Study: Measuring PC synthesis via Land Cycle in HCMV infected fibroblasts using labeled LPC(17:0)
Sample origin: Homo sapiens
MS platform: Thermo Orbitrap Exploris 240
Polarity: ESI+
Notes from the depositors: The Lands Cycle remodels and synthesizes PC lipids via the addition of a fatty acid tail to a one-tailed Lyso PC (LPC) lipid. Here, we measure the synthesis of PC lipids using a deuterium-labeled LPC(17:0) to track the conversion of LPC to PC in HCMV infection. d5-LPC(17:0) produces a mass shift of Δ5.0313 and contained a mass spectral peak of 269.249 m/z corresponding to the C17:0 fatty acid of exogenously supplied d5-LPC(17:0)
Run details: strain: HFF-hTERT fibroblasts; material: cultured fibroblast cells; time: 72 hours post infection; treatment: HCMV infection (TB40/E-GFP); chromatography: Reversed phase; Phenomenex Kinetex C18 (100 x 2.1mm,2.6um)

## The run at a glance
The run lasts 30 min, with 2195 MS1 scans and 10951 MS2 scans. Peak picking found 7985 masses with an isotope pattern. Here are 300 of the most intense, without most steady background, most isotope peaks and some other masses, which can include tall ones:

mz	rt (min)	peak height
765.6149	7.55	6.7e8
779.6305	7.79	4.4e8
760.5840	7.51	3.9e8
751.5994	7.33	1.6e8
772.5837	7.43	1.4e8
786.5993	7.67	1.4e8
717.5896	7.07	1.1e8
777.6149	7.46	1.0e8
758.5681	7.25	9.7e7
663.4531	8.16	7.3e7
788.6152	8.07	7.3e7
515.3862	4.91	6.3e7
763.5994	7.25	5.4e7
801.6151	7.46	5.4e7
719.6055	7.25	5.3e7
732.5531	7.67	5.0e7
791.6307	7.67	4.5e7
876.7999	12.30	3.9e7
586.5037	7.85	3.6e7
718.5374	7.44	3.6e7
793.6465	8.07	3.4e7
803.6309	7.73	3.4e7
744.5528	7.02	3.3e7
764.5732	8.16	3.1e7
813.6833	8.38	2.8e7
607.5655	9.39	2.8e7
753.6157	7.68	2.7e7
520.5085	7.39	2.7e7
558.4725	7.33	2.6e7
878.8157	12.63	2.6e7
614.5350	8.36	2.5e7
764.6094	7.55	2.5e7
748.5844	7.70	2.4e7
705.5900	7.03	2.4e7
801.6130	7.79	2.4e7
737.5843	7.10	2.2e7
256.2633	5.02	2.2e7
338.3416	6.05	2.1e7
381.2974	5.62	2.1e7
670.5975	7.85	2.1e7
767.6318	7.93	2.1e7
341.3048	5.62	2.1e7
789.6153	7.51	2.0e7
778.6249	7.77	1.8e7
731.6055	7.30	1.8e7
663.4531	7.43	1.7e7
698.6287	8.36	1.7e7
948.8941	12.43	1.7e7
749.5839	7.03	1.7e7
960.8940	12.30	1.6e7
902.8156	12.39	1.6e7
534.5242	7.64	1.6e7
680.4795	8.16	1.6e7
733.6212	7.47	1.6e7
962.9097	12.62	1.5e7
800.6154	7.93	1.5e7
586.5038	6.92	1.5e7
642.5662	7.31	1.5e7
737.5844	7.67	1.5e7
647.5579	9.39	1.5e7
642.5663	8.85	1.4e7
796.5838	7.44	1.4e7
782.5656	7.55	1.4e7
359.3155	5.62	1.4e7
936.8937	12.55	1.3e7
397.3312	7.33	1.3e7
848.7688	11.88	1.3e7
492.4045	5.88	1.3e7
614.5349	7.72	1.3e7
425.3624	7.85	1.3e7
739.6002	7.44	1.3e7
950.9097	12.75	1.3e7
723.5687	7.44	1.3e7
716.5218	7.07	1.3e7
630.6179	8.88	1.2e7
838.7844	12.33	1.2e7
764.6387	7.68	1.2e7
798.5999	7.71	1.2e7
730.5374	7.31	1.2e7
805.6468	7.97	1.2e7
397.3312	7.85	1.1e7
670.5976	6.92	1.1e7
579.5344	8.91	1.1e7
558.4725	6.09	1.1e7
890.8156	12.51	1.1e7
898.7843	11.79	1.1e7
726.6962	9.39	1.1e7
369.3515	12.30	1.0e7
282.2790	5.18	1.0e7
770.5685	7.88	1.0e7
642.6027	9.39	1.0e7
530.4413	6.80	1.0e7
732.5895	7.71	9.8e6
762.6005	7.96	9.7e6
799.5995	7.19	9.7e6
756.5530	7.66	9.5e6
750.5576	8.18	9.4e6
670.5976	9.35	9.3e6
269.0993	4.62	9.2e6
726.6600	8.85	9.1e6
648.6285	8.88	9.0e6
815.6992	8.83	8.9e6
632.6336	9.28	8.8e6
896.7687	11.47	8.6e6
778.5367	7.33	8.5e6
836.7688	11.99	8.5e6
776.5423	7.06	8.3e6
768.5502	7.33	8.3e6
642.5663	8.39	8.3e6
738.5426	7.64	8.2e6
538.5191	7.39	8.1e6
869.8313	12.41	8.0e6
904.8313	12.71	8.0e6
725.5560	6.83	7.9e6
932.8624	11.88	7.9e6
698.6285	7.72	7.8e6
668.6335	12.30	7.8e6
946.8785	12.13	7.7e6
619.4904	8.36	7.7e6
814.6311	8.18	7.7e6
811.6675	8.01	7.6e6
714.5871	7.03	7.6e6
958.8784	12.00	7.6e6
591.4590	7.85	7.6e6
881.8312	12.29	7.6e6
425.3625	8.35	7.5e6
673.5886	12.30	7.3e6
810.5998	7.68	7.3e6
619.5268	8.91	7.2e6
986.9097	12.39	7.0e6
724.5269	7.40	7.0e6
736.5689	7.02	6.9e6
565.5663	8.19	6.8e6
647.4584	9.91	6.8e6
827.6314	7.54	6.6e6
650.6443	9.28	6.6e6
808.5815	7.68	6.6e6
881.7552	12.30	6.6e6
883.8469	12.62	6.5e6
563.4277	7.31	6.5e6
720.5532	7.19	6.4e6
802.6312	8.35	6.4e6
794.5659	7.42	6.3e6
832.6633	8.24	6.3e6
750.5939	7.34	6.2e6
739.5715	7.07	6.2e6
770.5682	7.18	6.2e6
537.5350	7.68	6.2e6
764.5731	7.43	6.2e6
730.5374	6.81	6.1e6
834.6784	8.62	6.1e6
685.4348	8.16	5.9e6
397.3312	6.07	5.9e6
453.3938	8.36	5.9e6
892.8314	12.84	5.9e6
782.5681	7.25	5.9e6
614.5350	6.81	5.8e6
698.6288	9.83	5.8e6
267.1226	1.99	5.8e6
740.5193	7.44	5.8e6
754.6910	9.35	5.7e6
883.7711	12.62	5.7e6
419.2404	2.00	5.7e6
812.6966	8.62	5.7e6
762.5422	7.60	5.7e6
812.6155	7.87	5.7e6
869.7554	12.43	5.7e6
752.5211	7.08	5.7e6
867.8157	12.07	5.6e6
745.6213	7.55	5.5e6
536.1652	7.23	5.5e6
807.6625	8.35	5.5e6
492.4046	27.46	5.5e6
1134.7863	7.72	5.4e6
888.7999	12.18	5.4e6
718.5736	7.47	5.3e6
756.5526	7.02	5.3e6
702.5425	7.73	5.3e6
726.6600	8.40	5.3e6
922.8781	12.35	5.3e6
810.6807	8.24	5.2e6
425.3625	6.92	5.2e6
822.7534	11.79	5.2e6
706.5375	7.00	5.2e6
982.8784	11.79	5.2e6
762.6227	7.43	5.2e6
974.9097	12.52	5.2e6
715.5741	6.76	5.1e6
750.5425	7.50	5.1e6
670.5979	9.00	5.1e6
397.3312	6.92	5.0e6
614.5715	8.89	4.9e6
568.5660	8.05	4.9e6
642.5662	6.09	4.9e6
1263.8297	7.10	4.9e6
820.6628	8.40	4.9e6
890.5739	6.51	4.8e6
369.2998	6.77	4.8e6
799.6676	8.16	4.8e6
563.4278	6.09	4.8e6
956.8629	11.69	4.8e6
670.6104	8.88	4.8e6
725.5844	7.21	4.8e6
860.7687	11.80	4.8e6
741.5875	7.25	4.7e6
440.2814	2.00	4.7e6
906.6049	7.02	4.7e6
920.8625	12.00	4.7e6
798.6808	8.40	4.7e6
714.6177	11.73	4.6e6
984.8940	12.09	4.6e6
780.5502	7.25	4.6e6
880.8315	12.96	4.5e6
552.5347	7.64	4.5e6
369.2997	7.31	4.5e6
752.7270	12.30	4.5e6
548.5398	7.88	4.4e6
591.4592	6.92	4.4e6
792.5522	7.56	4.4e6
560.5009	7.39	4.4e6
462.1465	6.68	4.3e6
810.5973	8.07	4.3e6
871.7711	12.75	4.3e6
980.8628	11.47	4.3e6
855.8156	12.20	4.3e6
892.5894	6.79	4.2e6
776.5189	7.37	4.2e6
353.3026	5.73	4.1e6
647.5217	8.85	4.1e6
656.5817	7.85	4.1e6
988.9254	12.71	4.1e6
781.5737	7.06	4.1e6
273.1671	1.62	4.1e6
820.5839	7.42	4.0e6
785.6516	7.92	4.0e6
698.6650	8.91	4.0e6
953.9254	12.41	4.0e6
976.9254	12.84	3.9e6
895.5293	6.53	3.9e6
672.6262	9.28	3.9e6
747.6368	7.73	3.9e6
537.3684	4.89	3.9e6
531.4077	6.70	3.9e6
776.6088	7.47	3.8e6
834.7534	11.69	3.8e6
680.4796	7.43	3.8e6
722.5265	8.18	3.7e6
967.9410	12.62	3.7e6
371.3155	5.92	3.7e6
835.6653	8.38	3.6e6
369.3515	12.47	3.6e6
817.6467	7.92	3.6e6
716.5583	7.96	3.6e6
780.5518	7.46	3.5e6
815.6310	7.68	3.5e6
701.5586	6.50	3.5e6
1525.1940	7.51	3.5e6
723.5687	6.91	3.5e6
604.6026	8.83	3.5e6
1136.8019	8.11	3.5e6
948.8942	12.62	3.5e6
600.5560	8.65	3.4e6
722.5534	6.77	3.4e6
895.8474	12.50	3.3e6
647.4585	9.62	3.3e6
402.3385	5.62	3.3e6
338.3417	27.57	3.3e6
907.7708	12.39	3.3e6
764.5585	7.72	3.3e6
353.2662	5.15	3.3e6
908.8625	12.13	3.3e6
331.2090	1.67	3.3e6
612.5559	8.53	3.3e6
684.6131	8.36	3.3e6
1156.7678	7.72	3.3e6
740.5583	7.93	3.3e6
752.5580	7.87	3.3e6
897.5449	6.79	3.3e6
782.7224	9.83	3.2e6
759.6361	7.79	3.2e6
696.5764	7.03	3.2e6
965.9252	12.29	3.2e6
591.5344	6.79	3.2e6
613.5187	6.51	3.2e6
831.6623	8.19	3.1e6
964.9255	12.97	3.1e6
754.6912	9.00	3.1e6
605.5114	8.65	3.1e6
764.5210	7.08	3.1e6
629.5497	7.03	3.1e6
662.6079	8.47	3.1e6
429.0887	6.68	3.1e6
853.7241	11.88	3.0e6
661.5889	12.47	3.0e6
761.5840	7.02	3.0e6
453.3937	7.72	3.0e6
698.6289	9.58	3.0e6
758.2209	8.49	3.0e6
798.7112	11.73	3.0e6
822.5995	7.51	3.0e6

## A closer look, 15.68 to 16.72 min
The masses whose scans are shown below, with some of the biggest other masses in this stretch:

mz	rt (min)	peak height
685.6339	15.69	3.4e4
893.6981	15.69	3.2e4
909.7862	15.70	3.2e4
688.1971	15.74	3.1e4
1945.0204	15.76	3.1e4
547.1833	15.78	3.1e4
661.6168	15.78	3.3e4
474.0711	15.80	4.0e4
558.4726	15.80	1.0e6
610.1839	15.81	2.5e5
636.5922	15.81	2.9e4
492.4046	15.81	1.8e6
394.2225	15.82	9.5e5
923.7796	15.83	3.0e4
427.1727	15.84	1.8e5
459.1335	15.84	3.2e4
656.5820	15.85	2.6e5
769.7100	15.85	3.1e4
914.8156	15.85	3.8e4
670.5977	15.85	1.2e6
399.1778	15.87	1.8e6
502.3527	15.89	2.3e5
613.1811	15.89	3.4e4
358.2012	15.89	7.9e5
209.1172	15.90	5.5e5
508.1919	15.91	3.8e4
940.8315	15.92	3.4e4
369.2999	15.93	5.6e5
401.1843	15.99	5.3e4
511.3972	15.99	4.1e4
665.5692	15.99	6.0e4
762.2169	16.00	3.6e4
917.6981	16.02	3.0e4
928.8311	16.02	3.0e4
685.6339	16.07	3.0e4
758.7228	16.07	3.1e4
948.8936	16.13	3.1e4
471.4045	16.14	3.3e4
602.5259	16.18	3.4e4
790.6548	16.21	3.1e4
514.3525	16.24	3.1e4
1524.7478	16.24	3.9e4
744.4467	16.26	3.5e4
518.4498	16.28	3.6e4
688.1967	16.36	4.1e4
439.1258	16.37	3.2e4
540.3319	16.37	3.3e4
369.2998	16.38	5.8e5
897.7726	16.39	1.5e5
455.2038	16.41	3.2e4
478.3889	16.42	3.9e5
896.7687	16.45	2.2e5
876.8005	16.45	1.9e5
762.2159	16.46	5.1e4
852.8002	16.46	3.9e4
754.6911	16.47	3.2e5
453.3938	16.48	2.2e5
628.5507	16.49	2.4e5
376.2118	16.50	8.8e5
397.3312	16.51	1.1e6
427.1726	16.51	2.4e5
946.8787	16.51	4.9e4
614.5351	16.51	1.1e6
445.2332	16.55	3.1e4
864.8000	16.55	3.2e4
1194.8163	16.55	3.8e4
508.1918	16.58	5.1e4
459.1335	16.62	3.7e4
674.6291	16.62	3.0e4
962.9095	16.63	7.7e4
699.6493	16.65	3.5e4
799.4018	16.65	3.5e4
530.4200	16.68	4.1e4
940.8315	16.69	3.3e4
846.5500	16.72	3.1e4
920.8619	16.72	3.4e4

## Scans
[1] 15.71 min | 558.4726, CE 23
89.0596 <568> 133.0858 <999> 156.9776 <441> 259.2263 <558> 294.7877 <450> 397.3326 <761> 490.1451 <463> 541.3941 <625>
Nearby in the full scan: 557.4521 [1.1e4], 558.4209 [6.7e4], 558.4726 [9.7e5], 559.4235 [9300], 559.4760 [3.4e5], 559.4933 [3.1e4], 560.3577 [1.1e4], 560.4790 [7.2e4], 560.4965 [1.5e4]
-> Best ion formula, uncertain: C32H64NO6+.

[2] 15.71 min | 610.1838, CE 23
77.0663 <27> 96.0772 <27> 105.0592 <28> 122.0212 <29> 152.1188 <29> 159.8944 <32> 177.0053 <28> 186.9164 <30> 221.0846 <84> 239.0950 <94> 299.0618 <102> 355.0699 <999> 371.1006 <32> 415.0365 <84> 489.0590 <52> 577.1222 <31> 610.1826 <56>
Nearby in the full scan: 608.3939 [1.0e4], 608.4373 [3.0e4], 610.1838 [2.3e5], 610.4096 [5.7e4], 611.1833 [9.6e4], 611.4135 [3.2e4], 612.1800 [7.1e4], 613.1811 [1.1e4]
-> Reads as siloxane background ion. Estimated probability 0.95.

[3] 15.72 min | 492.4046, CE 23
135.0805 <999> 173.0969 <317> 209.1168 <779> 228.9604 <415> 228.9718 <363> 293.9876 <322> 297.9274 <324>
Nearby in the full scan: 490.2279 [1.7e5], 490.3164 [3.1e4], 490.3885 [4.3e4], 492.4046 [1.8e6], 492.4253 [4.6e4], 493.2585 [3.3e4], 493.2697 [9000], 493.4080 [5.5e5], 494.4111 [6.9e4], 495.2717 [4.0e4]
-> Best ion formula, uncertain: C30H54NO4+. Estimated probability 0.52.
Peaks: 135.0805: C9H11O+ | 173.0969: C12H13O+ | 209.1168: C12H17O3+

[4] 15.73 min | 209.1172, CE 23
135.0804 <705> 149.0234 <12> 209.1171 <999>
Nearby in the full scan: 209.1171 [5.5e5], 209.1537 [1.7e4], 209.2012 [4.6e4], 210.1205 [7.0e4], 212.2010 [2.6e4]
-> Ion C12H17O3+, likely [M+H]+ of C12H16O3; structure open. Estimated probability 0.78.
Peaks: 135.0804: C9H11O+ (C3H6O2 lost) | 209.1171: C12H17O3+ (precursor)

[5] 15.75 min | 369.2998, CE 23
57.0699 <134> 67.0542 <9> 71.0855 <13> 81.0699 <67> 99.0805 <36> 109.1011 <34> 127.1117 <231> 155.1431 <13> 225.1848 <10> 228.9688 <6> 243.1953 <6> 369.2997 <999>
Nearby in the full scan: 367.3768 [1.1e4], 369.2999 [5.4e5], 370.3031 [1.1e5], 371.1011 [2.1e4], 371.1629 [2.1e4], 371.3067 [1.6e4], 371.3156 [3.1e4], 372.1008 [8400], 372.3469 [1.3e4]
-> Best ion formula, uncertain: C22H41O4+.
Peaks: 57.0699: C4H9+ | 67.0542: C5H7+ | 71.0855: C5H11+ | 81.0699: C6H9+ | 99.0805: C6H11O+ | 109.1011: C8H13+ | 127.1117: C8H15O+ | 155.1431: C10H19O+ | 225.1848: C14H25O2+ | 369.2997: C22H41O4+ (precursor)

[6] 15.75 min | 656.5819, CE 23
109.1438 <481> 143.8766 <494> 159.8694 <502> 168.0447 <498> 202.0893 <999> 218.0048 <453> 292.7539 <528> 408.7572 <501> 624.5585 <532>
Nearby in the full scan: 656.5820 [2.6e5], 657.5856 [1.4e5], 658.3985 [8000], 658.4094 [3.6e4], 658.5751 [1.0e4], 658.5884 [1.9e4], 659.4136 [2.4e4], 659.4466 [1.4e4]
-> Best ion formula, uncertain: C39H78NO6+. Much of the strong signal is not assigned to this ion.

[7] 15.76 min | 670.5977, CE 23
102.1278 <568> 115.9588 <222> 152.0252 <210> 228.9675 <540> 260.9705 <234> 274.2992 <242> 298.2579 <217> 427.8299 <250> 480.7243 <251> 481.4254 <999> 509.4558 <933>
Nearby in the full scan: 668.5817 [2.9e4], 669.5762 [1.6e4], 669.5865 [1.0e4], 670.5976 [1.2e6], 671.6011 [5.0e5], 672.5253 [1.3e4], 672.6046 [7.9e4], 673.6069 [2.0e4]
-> Best ion formula, uncertain: C40H80NO6+. Estimated probability 0.84.
Peaks: 481.4254: C30H57O4+ | 509.4558: C32H61O4+

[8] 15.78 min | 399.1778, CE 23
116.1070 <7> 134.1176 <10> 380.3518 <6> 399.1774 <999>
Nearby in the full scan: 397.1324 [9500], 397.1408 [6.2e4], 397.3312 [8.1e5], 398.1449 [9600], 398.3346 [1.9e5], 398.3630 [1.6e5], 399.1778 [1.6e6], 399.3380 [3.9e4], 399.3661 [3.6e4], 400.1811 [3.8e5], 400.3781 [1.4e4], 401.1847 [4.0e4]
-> Best ion formula, uncertain: C21H28NaO6+. This ion alone may not settle the call.

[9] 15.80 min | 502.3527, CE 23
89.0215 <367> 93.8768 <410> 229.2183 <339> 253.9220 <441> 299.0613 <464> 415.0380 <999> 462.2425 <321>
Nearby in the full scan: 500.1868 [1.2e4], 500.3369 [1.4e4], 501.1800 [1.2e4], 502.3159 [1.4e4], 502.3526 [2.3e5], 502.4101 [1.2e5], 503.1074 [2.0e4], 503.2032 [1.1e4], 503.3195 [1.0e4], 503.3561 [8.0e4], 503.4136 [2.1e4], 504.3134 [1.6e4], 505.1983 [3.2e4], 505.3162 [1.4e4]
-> Reads as siloxane background ion. A better scan would help confirm this. Estimated probability 0.93.

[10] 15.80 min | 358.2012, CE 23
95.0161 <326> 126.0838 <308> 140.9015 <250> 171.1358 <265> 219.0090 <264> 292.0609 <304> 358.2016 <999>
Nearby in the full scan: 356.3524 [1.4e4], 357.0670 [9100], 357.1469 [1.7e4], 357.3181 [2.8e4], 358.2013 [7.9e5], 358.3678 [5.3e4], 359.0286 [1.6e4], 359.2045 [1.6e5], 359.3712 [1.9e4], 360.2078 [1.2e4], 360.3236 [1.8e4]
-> Best ion formula, uncertain: C21H28NO4+. A better scan would help confirm this.

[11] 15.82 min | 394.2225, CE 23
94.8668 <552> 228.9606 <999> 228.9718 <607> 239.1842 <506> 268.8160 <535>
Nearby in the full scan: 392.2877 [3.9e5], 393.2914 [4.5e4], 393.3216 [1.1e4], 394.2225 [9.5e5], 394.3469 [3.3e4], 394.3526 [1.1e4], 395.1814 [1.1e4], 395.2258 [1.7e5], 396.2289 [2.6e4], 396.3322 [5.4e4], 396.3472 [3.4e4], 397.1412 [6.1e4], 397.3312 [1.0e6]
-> Best ion formula, uncertain: C21H32NO6+. A better scan would help confirm this.

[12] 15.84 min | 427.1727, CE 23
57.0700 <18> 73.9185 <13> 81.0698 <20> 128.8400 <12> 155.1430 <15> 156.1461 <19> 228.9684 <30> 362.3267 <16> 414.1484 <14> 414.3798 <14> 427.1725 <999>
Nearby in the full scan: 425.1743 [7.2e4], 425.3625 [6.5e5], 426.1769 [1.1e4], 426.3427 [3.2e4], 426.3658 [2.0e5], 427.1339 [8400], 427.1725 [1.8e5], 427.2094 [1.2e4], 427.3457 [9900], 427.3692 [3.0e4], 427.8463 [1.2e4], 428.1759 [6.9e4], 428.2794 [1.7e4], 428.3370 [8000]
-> Best ion formula, uncertain: C22H28NaO7+. This ion alone may not settle the call.

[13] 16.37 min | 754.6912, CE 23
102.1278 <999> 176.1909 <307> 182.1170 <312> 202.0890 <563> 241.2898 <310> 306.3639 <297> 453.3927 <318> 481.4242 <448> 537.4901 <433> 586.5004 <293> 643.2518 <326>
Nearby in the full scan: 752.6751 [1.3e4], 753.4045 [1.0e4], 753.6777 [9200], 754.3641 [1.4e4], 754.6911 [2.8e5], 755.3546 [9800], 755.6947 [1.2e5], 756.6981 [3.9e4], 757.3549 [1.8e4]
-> Ion formula C46H92NO6+; adduct and structure open. Estimated probability 0.95. Likely class: Glycerolipids.
Peaks: 182.1170: C10H16NO2+ | 241.2898: C17H37+ | 453.3927: C28H53O4+ | 481.4242: C30H57O4+

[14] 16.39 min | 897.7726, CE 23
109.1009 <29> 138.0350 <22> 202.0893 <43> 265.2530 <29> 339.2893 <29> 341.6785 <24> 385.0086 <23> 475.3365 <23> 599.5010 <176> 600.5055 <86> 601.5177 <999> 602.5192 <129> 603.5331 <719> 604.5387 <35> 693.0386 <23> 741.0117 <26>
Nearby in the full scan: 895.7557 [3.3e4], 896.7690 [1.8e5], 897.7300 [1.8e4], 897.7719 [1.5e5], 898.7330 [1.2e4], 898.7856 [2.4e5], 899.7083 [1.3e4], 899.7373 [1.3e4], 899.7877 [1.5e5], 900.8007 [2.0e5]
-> Best ion formula, uncertain: C57H102NO6+.

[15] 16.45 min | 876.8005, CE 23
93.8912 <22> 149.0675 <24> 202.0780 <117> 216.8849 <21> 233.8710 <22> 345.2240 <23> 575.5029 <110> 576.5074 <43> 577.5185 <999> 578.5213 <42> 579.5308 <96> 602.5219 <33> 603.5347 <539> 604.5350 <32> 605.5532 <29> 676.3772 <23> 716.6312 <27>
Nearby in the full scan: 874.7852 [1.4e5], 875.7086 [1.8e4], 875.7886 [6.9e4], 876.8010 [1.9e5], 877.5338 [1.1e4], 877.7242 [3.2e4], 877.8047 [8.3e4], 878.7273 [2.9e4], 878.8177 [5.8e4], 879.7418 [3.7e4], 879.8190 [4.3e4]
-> [M+NH4]+ of TG 52:2, C55H102O6 (rule-based lipid annotation).
Peaks: 575.5029: C37H67O4+ | 577.5185: C37H69O4+ | 603.5347: C39H71O4+

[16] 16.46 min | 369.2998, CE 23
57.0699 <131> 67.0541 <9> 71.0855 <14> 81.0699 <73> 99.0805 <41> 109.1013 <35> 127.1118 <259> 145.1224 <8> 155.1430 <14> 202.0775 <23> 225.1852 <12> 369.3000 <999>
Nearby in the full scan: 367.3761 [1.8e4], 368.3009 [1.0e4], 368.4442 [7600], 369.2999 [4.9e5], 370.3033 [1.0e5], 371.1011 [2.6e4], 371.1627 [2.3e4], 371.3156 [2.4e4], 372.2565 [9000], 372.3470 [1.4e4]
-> Ion formula C22H41O4+; adduct and structure open. Possibly formed in the source. Estimated probability 1.00.
Peaks: 57.0699: C4H9+ | 71.0855: C5H11+ | 81.0699: C6H9+ | 99.0805: C6H11O+ | 109.1013: C8H13+ | 127.1118: C8H15O+ | 155.1430: C10H19O+ | 225.1852: C14H25O2+ | 369.3000: C22H41O4+ (precursor)

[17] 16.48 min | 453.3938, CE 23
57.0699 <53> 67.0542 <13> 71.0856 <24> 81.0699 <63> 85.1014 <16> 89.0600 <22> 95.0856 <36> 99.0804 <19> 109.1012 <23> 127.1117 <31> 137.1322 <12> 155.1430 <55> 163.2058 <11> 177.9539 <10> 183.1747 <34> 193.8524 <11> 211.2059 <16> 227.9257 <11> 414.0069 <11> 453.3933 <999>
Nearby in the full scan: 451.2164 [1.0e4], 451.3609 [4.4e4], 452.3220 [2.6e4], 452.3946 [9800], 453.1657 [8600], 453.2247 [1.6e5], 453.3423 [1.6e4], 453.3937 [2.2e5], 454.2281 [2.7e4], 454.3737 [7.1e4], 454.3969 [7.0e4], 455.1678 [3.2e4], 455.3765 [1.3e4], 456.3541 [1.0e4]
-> Ion formula C28H53O4+; adduct and structure open. Possibly formed in the source. Estimated probability 0.94.
Peaks: 57.0699: C4H9+ | 67.0542: C5H7+ | 71.0856: C5H11+ | 81.0699: C6H9+ | 85.1014: C6H13+ | 95.0856: C7H11+ | 99.0804: C6H11O+ | 109.1012: C8H13+ | 127.1117: C8H15O+ | 137.1322: C10H17+ | 155.1430: C10H19O+ | 183.1747: C12H23O+ | 211.2059: C14H27O+ | 453.3933: C28H53O4+ (precursor)

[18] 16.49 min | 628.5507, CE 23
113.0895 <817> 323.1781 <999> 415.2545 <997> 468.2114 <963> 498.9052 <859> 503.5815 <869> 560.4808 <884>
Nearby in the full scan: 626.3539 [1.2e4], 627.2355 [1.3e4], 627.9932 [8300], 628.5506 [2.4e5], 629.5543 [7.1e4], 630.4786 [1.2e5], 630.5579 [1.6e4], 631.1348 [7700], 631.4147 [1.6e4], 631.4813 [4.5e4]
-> Best ion formula, uncertain: C37H74NO6+. Much of the strong signal is not assigned to this ion.

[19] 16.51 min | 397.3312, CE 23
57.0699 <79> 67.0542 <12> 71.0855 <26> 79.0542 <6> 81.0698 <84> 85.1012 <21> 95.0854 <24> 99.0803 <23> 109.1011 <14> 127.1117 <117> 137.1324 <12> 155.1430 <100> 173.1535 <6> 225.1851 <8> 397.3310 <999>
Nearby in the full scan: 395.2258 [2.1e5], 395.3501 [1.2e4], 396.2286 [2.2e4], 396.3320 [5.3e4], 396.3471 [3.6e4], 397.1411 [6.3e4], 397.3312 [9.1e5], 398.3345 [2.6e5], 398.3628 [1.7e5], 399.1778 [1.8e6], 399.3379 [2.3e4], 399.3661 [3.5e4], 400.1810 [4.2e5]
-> Ion formula C24H45O4+; adduct and structure open. Possibly formed in the source. Estimated probability 0.99.
Peaks: 57.0699: C4H9+ | 67.0542: C5H7+ | 71.0855: C5H11+ | 79.0542: C6H7+ | 81.0698: C6H9+ | 85.1012: C6H13+ | 95.0854: C7H11+ | 99.0803: C6H11O+ | 109.1011: C8H13+ | 127.1117: C8H15O+ | 137.1324: C10H17+ | 155.1430: C10H19O+ | 173.1535: C10H21O2+ | 225.1851: C14H25O2+ | 397.3310: C24H45O4+ (precursor)

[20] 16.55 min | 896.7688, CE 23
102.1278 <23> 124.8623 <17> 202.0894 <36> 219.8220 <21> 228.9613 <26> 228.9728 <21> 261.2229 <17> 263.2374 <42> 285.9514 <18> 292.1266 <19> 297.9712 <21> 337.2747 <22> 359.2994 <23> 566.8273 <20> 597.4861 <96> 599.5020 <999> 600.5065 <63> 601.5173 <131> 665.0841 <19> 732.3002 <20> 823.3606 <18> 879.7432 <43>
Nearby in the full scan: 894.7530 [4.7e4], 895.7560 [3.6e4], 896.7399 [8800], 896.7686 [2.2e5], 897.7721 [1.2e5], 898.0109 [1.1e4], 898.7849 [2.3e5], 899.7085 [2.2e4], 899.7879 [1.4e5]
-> Level 3: TG 54:6 | C57H98O6 | [M+NH4]+. Sum composition; the individual chains are not resolved.
Peaks: 263.2374: C18H31O+ | 597.4861: C39H65O4+ | 599.5020: C39H67O4+ | 601.5173: C39H69O4+ | 879.7432: C57H99O6+ (NH3 lost)

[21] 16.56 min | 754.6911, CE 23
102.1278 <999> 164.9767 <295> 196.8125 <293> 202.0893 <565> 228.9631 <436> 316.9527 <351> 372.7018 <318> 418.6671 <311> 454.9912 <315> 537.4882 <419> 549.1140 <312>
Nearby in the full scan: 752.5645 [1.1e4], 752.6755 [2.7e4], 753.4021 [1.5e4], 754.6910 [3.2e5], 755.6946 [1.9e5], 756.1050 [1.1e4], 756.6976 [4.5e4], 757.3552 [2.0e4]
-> Best ion formula, uncertain: C46H92NO6+. Much of the strong signal is not assigned to this ion.

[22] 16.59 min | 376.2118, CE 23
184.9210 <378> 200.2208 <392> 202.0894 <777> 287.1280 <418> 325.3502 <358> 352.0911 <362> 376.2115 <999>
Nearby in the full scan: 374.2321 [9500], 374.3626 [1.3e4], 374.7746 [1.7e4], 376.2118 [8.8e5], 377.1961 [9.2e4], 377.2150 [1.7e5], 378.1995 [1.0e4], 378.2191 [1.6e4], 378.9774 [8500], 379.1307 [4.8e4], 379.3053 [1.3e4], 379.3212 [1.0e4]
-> Best ion formula, uncertain: C21H30NO5+. A better scan would help confirm this. Much of the strong signal is not assigned to this ion.

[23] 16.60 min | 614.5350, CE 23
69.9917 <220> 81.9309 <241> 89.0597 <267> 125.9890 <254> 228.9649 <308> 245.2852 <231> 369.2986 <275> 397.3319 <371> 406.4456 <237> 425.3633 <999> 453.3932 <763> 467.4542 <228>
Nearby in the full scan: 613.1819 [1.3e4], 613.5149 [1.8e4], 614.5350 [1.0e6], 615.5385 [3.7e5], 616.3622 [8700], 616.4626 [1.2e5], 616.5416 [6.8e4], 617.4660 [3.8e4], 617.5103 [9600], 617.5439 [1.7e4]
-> Ion formula C36H72NO6+; adduct and structure open. Estimated probability 1.00. Likely class: Glycerolipids.
Peaks: 397.3319: C24H45O4+ | 425.3633: C26H49O4+ | 453.3932: C28H53O4+

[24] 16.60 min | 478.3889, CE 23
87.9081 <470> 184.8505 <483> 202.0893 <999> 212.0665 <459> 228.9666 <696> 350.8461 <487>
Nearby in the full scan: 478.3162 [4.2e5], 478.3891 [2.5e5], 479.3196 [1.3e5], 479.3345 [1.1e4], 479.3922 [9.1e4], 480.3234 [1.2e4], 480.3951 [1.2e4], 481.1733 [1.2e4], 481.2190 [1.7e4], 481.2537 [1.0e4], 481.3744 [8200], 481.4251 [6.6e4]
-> Best ion formula, uncertain: C29H52NO4+. A better scan would help confirm this. Much of the strong signal is not assigned to this ion. The spectrum may be mixed.

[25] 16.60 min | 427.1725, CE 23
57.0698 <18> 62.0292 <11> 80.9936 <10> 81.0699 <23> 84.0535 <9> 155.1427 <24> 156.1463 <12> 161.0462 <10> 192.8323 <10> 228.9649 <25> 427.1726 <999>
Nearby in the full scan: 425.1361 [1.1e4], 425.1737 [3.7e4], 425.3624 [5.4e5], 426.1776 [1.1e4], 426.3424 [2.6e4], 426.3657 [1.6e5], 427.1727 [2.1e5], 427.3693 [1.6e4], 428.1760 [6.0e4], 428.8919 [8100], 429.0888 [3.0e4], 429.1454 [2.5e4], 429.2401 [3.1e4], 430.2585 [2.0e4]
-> Best ion formula, uncertain: C22H28NaO7+. This ion alone may not settle the call.

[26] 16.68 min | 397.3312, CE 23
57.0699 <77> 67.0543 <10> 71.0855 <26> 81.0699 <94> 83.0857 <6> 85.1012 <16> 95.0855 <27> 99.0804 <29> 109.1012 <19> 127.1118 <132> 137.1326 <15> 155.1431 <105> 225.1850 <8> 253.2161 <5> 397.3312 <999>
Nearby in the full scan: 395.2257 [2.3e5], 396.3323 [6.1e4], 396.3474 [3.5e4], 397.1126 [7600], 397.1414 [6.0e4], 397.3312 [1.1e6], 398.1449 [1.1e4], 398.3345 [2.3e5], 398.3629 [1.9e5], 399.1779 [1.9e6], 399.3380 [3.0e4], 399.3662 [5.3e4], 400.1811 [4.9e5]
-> Ion formula C24H45O4+; adduct and structure open. Possibly formed in the source. Estimated probability 0.99.
Peaks: 57.0699: C4H9+ | 67.0543: C5H7+ | 71.0855: C5H11+ | 81.0699: C6H9+ | 83.0857: C6H11+ | 85.1012: C6H13+ | 95.0855: C7H11+ | 99.0804: C6H11O+ | 109.1012: C8H13+ | 127.1118: C8H15O+ | 137.1326: C10H17+ | 155.1431: C10H19O+ | 225.1850: C14H25O2+ | 253.2161: C16H29O2+ | 397.3312: C24H45O4+ (precursor)

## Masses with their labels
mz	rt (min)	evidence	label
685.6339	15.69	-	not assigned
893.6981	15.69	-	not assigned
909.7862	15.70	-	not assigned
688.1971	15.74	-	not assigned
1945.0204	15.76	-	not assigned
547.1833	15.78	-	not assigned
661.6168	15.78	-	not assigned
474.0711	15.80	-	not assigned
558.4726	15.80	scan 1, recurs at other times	tentatively C32H64NO6+ (perhaps background, or a peak's tail)
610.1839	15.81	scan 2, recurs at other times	probably a siloxane background ion (perhaps background, or a peak's tail)
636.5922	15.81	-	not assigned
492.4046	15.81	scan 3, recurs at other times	tentatively C30H54NO4+ (perhaps background, or a peak's tail)
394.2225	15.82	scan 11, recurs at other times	tentatively C21H32NO6+ (perhaps background, or a peak's tail)
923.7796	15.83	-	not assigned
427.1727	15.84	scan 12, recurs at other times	tentatively C22H28NaO7+ (perhaps background, or a peak's tail)
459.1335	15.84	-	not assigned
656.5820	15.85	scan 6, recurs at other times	tentatively C39H78NO6+ (the spectrum may be mixed) (perhaps background, or a peak's tail)
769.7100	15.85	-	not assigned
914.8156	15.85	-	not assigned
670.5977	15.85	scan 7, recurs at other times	tentatively C40H80NO6+ (perhaps background, or a peak's tail)
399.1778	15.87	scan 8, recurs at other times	tentatively C21H28NaO6+ (perhaps background, or a peak's tail)
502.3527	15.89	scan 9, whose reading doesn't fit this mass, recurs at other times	not assigned (perhaps background, or a peak's tail)
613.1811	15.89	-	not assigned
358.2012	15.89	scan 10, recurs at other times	tentatively C21H28NO4+ (perhaps background, or a peak's tail)
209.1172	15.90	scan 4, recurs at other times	probably C12H16O3 [M+H]+ (perhaps background, or a peak's tail)
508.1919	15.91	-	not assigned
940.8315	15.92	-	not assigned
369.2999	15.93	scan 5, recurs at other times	tentatively C22H41O4+ (perhaps background, or a peak's tail)
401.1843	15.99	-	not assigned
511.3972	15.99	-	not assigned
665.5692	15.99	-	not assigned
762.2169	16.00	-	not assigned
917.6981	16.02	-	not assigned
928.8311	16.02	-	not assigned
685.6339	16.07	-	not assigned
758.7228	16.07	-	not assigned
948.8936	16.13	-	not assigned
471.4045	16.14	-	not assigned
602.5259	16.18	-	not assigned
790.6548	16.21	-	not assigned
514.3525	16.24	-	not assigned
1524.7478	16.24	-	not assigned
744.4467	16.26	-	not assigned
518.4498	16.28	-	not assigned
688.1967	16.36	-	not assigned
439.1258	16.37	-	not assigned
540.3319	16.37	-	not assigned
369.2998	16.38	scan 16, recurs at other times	C22H41O4+ (perhaps background, or a peak's tail)
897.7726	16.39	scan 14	perhaps an isotope peak of C57H102NO6+
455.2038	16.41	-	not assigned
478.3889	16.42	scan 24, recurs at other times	tentatively C29H52NO4+ (the spectrum may be mixed) (perhaps background, or a peak's tail)
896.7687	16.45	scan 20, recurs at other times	TG 54:6, C57H98O6 [M+NH4]+ (perhaps background, or a peak's tail)
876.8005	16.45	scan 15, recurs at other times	TG 52:2, C55H102O6 [M+NH4]+ (perhaps background, or a peak's tail)
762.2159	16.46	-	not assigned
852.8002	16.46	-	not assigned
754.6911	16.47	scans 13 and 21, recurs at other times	C46H92NO6+ (perhaps background, or a peak's tail)
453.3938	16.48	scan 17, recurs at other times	C28H53O4+ (perhaps background, or a peak's tail)
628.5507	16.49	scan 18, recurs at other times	tentatively C37H74NO6+ (the spectrum may be mixed) (perhaps background, or a peak's tail)
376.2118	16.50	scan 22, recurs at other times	tentatively C21H30NO5+ (the spectrum may be mixed) (perhaps background, or a peak's tail)
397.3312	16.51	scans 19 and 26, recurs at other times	C24H45O4+ (perhaps background, or a peak's tail)
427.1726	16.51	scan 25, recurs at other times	tentatively C22H28NaO7+ (perhaps background, or a peak's tail)
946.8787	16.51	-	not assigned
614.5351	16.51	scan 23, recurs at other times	C36H72NO6+ (perhaps background, or a peak's tail)
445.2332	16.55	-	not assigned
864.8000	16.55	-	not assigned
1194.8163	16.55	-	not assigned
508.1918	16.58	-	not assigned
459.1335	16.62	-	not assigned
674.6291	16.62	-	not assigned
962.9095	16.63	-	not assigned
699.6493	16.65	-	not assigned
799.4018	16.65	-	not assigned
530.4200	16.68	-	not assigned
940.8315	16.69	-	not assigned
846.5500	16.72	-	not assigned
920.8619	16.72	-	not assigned